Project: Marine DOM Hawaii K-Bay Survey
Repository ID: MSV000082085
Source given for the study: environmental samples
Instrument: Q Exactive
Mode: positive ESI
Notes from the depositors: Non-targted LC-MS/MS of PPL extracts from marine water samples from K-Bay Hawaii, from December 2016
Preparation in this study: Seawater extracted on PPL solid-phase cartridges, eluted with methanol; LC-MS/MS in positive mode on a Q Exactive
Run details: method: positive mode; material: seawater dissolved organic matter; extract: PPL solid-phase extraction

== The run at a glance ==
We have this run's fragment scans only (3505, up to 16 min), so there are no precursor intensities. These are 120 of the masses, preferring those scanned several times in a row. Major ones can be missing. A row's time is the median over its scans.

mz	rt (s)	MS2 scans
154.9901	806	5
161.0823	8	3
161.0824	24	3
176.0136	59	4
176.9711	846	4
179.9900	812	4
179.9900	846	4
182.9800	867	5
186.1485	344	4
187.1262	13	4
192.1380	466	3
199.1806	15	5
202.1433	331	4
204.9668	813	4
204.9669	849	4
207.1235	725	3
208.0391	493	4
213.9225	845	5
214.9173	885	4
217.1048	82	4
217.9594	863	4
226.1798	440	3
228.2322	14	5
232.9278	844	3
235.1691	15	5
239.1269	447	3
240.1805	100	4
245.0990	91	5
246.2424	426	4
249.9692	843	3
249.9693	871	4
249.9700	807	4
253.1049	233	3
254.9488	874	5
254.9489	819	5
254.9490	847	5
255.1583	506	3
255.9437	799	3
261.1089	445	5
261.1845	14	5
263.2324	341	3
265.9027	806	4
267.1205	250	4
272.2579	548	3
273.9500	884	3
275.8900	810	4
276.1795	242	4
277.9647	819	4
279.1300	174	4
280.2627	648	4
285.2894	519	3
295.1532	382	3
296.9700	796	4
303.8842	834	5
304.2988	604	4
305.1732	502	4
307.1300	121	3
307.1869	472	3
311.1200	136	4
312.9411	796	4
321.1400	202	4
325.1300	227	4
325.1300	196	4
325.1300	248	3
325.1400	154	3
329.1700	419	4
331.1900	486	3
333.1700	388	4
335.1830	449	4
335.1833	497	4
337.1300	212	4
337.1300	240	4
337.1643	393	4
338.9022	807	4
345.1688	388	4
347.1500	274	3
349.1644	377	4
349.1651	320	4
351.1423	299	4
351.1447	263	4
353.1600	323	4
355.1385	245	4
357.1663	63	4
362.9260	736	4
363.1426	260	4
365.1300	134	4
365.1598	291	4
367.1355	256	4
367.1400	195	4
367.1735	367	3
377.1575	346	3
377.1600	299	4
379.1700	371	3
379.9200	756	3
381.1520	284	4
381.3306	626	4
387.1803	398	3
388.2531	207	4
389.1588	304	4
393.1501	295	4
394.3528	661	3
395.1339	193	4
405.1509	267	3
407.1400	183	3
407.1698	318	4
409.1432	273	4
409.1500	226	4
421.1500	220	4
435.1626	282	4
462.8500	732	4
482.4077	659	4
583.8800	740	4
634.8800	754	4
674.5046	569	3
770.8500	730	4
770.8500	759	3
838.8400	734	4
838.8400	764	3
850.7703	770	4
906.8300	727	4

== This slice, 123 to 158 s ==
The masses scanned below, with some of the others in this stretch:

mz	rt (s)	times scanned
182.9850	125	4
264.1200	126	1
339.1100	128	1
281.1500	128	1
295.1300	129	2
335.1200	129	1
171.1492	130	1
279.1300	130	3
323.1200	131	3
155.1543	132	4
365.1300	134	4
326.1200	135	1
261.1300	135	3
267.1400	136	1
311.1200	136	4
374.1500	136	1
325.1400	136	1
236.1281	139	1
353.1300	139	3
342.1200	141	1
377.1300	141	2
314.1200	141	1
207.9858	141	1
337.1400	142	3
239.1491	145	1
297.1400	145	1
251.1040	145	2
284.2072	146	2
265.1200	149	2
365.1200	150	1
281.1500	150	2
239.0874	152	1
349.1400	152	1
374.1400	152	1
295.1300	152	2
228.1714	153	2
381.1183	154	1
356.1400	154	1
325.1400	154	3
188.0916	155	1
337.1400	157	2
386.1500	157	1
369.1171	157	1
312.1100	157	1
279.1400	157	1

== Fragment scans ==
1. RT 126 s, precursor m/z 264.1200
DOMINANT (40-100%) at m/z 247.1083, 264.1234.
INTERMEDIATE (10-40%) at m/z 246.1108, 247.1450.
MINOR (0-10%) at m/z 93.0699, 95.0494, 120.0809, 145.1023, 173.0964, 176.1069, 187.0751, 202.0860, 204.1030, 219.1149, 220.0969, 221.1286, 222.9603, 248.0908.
Precursor loses H2O to 246.1108. Fragments with one fitting formula: 120.0809 C8H10N+, 93.0699 C7H9+.

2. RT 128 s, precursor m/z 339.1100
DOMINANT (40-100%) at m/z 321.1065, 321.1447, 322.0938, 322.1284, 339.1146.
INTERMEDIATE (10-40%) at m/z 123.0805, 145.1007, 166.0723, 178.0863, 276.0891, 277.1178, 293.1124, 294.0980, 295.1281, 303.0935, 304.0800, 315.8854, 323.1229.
Fragments with one fitting formula: 145.1007 C11H13+.

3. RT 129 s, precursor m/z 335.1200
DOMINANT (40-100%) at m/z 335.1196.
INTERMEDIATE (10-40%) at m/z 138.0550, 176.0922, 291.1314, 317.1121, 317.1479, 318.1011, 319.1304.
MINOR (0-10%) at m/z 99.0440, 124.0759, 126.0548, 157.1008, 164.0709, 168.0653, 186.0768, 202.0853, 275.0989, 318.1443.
Tentative composition C17H17F2N2O3+.
Peak assignments: m/z 99.0440 C5H7O2+; m/z 126.0548 C6H8NO2+; m/z 157.1008 C12H13+; m/z 168.0653 C8H10NO3+; m/z 202.0853 C12H12NO2+; m/z 275.0989 C15H13F2N2O+ (C2H4O2 lost); m/z 291.1314 C16H17F2N2O+ (CO2 lost); m/z 335.1196 C17H17F2N2O3+ precursor

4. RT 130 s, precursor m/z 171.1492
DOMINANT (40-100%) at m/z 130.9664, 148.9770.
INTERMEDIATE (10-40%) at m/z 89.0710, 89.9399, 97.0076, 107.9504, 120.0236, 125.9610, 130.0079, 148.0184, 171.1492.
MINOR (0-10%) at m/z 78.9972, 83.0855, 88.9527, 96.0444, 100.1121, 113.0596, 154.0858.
Tentative composition C9H19N2O+. Some main peaks are unassigned, so the spectrum may be mixed.

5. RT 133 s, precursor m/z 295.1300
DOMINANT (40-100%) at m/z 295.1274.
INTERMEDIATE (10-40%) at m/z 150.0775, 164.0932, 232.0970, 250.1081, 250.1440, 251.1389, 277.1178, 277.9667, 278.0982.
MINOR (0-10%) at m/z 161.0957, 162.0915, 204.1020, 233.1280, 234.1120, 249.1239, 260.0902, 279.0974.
Likely calcium adduct ion: CaC11H24N2O3Na+.

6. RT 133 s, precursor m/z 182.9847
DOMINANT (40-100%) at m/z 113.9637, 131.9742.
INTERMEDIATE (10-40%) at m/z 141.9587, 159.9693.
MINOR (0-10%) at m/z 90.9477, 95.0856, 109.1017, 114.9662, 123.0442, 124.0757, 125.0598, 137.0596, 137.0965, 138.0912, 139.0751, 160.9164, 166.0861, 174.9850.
Likely inorganic or metal-containing ion. A better scan would help confirm this.

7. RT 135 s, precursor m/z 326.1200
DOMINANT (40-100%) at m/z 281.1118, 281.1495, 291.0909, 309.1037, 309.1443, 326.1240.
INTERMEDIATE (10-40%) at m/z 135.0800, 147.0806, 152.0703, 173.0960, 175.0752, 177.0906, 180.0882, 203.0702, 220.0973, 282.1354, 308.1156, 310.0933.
Unassigned.

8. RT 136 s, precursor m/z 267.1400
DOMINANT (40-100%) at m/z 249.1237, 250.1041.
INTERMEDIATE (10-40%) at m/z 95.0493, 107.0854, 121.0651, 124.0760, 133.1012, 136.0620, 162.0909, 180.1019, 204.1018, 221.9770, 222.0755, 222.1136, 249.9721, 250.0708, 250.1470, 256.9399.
Fragments with one fitting formula: 133.1012 C10H13+, 107.0854 C8H11+.

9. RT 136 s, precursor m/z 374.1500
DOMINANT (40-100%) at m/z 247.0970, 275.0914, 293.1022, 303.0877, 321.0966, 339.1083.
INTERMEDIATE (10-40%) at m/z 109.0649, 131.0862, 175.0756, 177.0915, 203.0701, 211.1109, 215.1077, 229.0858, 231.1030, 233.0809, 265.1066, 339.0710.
Fragments with one fitting formula: 131.0862 C10H11+.

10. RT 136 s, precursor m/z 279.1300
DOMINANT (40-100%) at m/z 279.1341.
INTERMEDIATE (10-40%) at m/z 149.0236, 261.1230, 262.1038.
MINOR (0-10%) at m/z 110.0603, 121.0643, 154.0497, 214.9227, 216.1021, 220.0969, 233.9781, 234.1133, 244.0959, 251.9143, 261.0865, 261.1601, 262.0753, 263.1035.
Candidate ion formulas, none certain: C12H20N2NaO4+ 0.42. Precursor loses NH3 to 262.1038.

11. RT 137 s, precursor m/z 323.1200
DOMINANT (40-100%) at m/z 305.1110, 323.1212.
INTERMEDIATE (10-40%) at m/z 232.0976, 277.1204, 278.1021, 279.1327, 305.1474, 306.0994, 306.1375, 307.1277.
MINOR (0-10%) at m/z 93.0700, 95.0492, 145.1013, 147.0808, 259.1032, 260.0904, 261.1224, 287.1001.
Precursor loses H2O to 305.1110, 2 H2O to 287.1001, CH2O2 + H2O to 259.1032. Fragments with one fitting formula: 145.1013 C11H13+, 93.0700 C7H9+.

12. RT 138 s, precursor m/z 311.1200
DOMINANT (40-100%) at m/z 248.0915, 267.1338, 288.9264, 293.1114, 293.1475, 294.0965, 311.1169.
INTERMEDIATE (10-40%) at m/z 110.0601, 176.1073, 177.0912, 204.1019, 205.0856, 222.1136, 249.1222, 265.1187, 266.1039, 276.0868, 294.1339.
Precursor loses H2O to 293.1114.

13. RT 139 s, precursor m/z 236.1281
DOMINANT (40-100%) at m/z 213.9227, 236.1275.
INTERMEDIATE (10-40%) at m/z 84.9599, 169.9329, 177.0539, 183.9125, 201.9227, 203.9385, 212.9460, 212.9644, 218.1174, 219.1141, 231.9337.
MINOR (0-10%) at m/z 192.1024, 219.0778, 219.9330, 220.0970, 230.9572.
Tentative composition C13H18NO3+. This spectrum alone may not be enough to confirm it.

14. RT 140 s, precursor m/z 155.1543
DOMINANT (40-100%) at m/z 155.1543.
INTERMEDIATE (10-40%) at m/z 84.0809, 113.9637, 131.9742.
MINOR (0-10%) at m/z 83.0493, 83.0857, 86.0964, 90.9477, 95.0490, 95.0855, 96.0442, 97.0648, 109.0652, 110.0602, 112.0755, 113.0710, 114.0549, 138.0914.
Ion C9H19N2+, likely [M+H]+ of C9H18N2; structure open.

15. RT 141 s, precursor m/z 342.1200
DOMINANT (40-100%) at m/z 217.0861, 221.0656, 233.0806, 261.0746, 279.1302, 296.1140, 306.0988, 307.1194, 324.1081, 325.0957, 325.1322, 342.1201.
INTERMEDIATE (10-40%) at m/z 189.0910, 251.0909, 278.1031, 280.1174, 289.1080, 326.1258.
Tentative composition C15H20NO8+. This spectrum alone may not be enough to confirm it.
Peak assignments: m/z 189.0910 C12H13O2+; m/z 217.0861 C13H13O3+; m/z 221.0656 C8H13O7+; m/z 233.0806 C13H13O4+; m/z 251.0909 C13H15O5+ (C2H5NO3 lost); m/z 261.0746 C14H13O5+; m/z 278.1031 C14H16NO5+ (CH2O2 + H2O lost); m/z 280.1174 C14H18NO5+ (CH2O3 lost); m/z 296.1140 C14H18NO6+ (CH2O2 lost); m/z 306.0988 C15H16NO6+ (2 H2O lost); m/z 324.1081 C15H18NO7+ (H2O lost); m/z 342.1201 C15H20NO8+ precursor

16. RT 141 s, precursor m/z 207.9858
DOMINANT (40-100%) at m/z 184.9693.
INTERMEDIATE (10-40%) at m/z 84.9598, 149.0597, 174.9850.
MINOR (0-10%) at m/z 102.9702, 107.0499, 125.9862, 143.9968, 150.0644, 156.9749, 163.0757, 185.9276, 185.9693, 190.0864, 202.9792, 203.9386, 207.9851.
Likely inorganic or metal-containing ion.

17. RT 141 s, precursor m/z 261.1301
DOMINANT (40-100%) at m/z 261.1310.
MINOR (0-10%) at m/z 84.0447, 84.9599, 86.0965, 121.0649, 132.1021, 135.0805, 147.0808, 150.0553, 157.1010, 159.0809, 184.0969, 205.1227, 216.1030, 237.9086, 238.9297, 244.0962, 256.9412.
Fragments with one fitting formula: 157.1010 C12H13+.

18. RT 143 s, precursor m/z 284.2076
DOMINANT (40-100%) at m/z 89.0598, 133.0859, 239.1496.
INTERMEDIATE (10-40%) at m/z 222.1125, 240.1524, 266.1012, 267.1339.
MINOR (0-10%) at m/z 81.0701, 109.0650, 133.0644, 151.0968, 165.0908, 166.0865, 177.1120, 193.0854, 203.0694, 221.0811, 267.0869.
Ion C12H30NO6+, likely [M+NH4]+ of C12H26O6; structure open.
Structure candidates for C12H26O6 [M+NH4]+, most likely first: 0.41 3,6,9,12,15-Pentaoxaheptadecan-1-ol, CCOCCOCCOCCOCCOCCO; 0.59 other
Peak assignments: m/z 81.0701 C6H9+; m/z 89.0598 C4H9O2+; m/z 109.0650 C7H9O+; m/z 133.0644 C9H9O+; m/z 133.0859 C6H13O3+; m/z 151.0968 C6H15O4+; m/z 239.1496 C10H23O6+ (C2H7N lost)

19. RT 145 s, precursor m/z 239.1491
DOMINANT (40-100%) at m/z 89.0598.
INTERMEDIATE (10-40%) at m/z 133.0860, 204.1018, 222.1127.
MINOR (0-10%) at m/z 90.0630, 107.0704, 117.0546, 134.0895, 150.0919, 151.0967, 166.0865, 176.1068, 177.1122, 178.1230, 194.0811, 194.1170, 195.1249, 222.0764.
Likely pentaethylene glycol, OCCOCCOCCOCCOCCO (C10H22O6, [M+H]+). Likely class: Organooxygen compounds.
Structure candidates for C10H22O6 [M+H]+, most likely first: 0.83 pentaethylene glycol, OCCOCCOCCOCCOCCO; 0.17 other
Peak assignments: m/z 89.0598 C4H9O2+; m/z 133.0860 C6H13O3+

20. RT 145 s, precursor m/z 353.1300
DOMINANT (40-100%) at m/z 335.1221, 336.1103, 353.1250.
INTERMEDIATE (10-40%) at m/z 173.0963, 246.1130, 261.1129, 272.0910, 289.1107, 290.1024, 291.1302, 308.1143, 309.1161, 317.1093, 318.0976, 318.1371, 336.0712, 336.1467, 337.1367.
Precursor loses 2 H2O to 317.1093.

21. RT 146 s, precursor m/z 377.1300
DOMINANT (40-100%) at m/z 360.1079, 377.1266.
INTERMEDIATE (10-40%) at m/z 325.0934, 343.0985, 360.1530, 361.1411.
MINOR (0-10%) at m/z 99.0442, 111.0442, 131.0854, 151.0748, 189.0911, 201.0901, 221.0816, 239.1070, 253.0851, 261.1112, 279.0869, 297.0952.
Fragments with one fitting formula: 131.0854 C10H11+.

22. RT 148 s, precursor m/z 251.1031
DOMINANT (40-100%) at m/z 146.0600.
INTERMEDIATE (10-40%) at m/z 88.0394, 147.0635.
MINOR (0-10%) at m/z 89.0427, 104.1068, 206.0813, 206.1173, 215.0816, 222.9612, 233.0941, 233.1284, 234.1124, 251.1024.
Ion C12H15N2O4+, likely [M+H]+ of C12H14N2O4; structure open.
Structure candidates for C12H14N2O4 [M+H]+, most likely first: 0.10 COC(=O)C(N)CC1(O)C(=O)Nc2ccccc21 (in silico); 0.90 other
Peak assignments: m/z 88.0394 C3H6NO2+; m/z 146.0600 C9H8NO+; m/z 251.1024 C12H15N2O4+ precursor

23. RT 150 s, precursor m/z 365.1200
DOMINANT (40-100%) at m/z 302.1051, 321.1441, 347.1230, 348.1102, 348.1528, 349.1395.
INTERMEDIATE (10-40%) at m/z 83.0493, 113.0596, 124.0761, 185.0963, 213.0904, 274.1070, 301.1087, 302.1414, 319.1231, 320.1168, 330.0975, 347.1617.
No annotation.

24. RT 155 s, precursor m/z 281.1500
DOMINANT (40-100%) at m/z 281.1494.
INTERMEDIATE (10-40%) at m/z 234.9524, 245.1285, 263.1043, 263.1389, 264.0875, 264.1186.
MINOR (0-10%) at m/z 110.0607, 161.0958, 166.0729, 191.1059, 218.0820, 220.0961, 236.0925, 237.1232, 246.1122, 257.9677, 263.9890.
Ion C14H21N2O4+, likely [M+H]+ of C14H20N2O4; structure open. A better scan would help confirm this.
Peak assignments: m/z 110.0607 C6H8NO+; m/z 161.0958 C11H13O+; m/z 166.0729 C8H10N2O2+•; m/z 191.1059 C12H15O2+ (C2H6N2O2 lost); m/z 218.0820 C12H12NO3+; m/z 220.0961 C12H14NO3+ (C2H7NO lost); m/z 236.0925 C12H14NO4+ (C2H7N lost); m/z 237.1232 C12H17N2O3+ (C2H4O lost); m/z 245.1285 C14H17N2O2+ (2 H2O lost); m/z 246.1122 C14H16NO3+ (H2O + NH3 lost); m/z 263.1389 C14H19N2O3+ (H2O lost); m/z 281.1494 C14H21N2O4+ precursor

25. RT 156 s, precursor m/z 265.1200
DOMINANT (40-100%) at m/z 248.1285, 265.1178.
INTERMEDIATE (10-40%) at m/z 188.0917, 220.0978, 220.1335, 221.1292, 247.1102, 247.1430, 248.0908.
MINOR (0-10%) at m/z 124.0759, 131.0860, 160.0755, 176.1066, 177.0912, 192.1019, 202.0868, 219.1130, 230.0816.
Likely calcium adduct ion: CaC10H22N2O2Na+.

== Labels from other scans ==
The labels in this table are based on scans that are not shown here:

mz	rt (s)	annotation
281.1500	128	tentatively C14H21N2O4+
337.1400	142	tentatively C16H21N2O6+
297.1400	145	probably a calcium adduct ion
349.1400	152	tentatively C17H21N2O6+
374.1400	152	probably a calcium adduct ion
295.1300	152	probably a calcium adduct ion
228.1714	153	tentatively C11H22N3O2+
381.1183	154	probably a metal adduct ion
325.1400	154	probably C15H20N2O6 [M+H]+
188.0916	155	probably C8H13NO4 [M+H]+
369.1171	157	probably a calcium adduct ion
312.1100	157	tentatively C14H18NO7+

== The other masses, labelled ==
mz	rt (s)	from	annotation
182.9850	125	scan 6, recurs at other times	probably an inorganic or metal-containing ion (perhaps background, or a peak's tail)
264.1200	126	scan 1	unassigned
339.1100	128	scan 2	unassigned
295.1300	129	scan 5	probably a calcium adduct ion
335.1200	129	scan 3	tentatively C17H17F2N2O3+
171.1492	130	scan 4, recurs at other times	tentatively C9H19N2O+ (the spectrum may be mixed) (perhaps background, or a peak's tail)
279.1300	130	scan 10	unassigned
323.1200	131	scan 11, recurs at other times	unassigned (perhaps background, or a peak's tail)
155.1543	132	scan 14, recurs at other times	probably C9H18N2 [M+H]+ (perhaps background, or a peak's tail)
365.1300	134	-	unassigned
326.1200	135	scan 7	unassigned
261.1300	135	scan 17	unassigned
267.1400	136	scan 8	unassigned
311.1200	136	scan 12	unassigned
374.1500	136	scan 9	unassigned
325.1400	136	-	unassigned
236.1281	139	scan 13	tentatively C13H18NO3+
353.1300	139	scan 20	unassigned
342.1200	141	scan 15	tentatively C15H20NO8+
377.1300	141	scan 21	unassigned
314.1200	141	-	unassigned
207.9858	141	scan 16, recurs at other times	probably an inorganic or metal-containing ion (perhaps background, or a peak's tail)
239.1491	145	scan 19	likely pentaethylene glycol, C10H22O6 [M+H]+, usually a lab contaminant
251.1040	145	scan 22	probably C12H14N2O4 [M+H]+
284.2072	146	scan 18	probably C12H26O6 [M+NH4]+
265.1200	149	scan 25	probably a calcium adduct ion
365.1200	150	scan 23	unassigned
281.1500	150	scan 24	probably C14H20N2O4 [M+H]+
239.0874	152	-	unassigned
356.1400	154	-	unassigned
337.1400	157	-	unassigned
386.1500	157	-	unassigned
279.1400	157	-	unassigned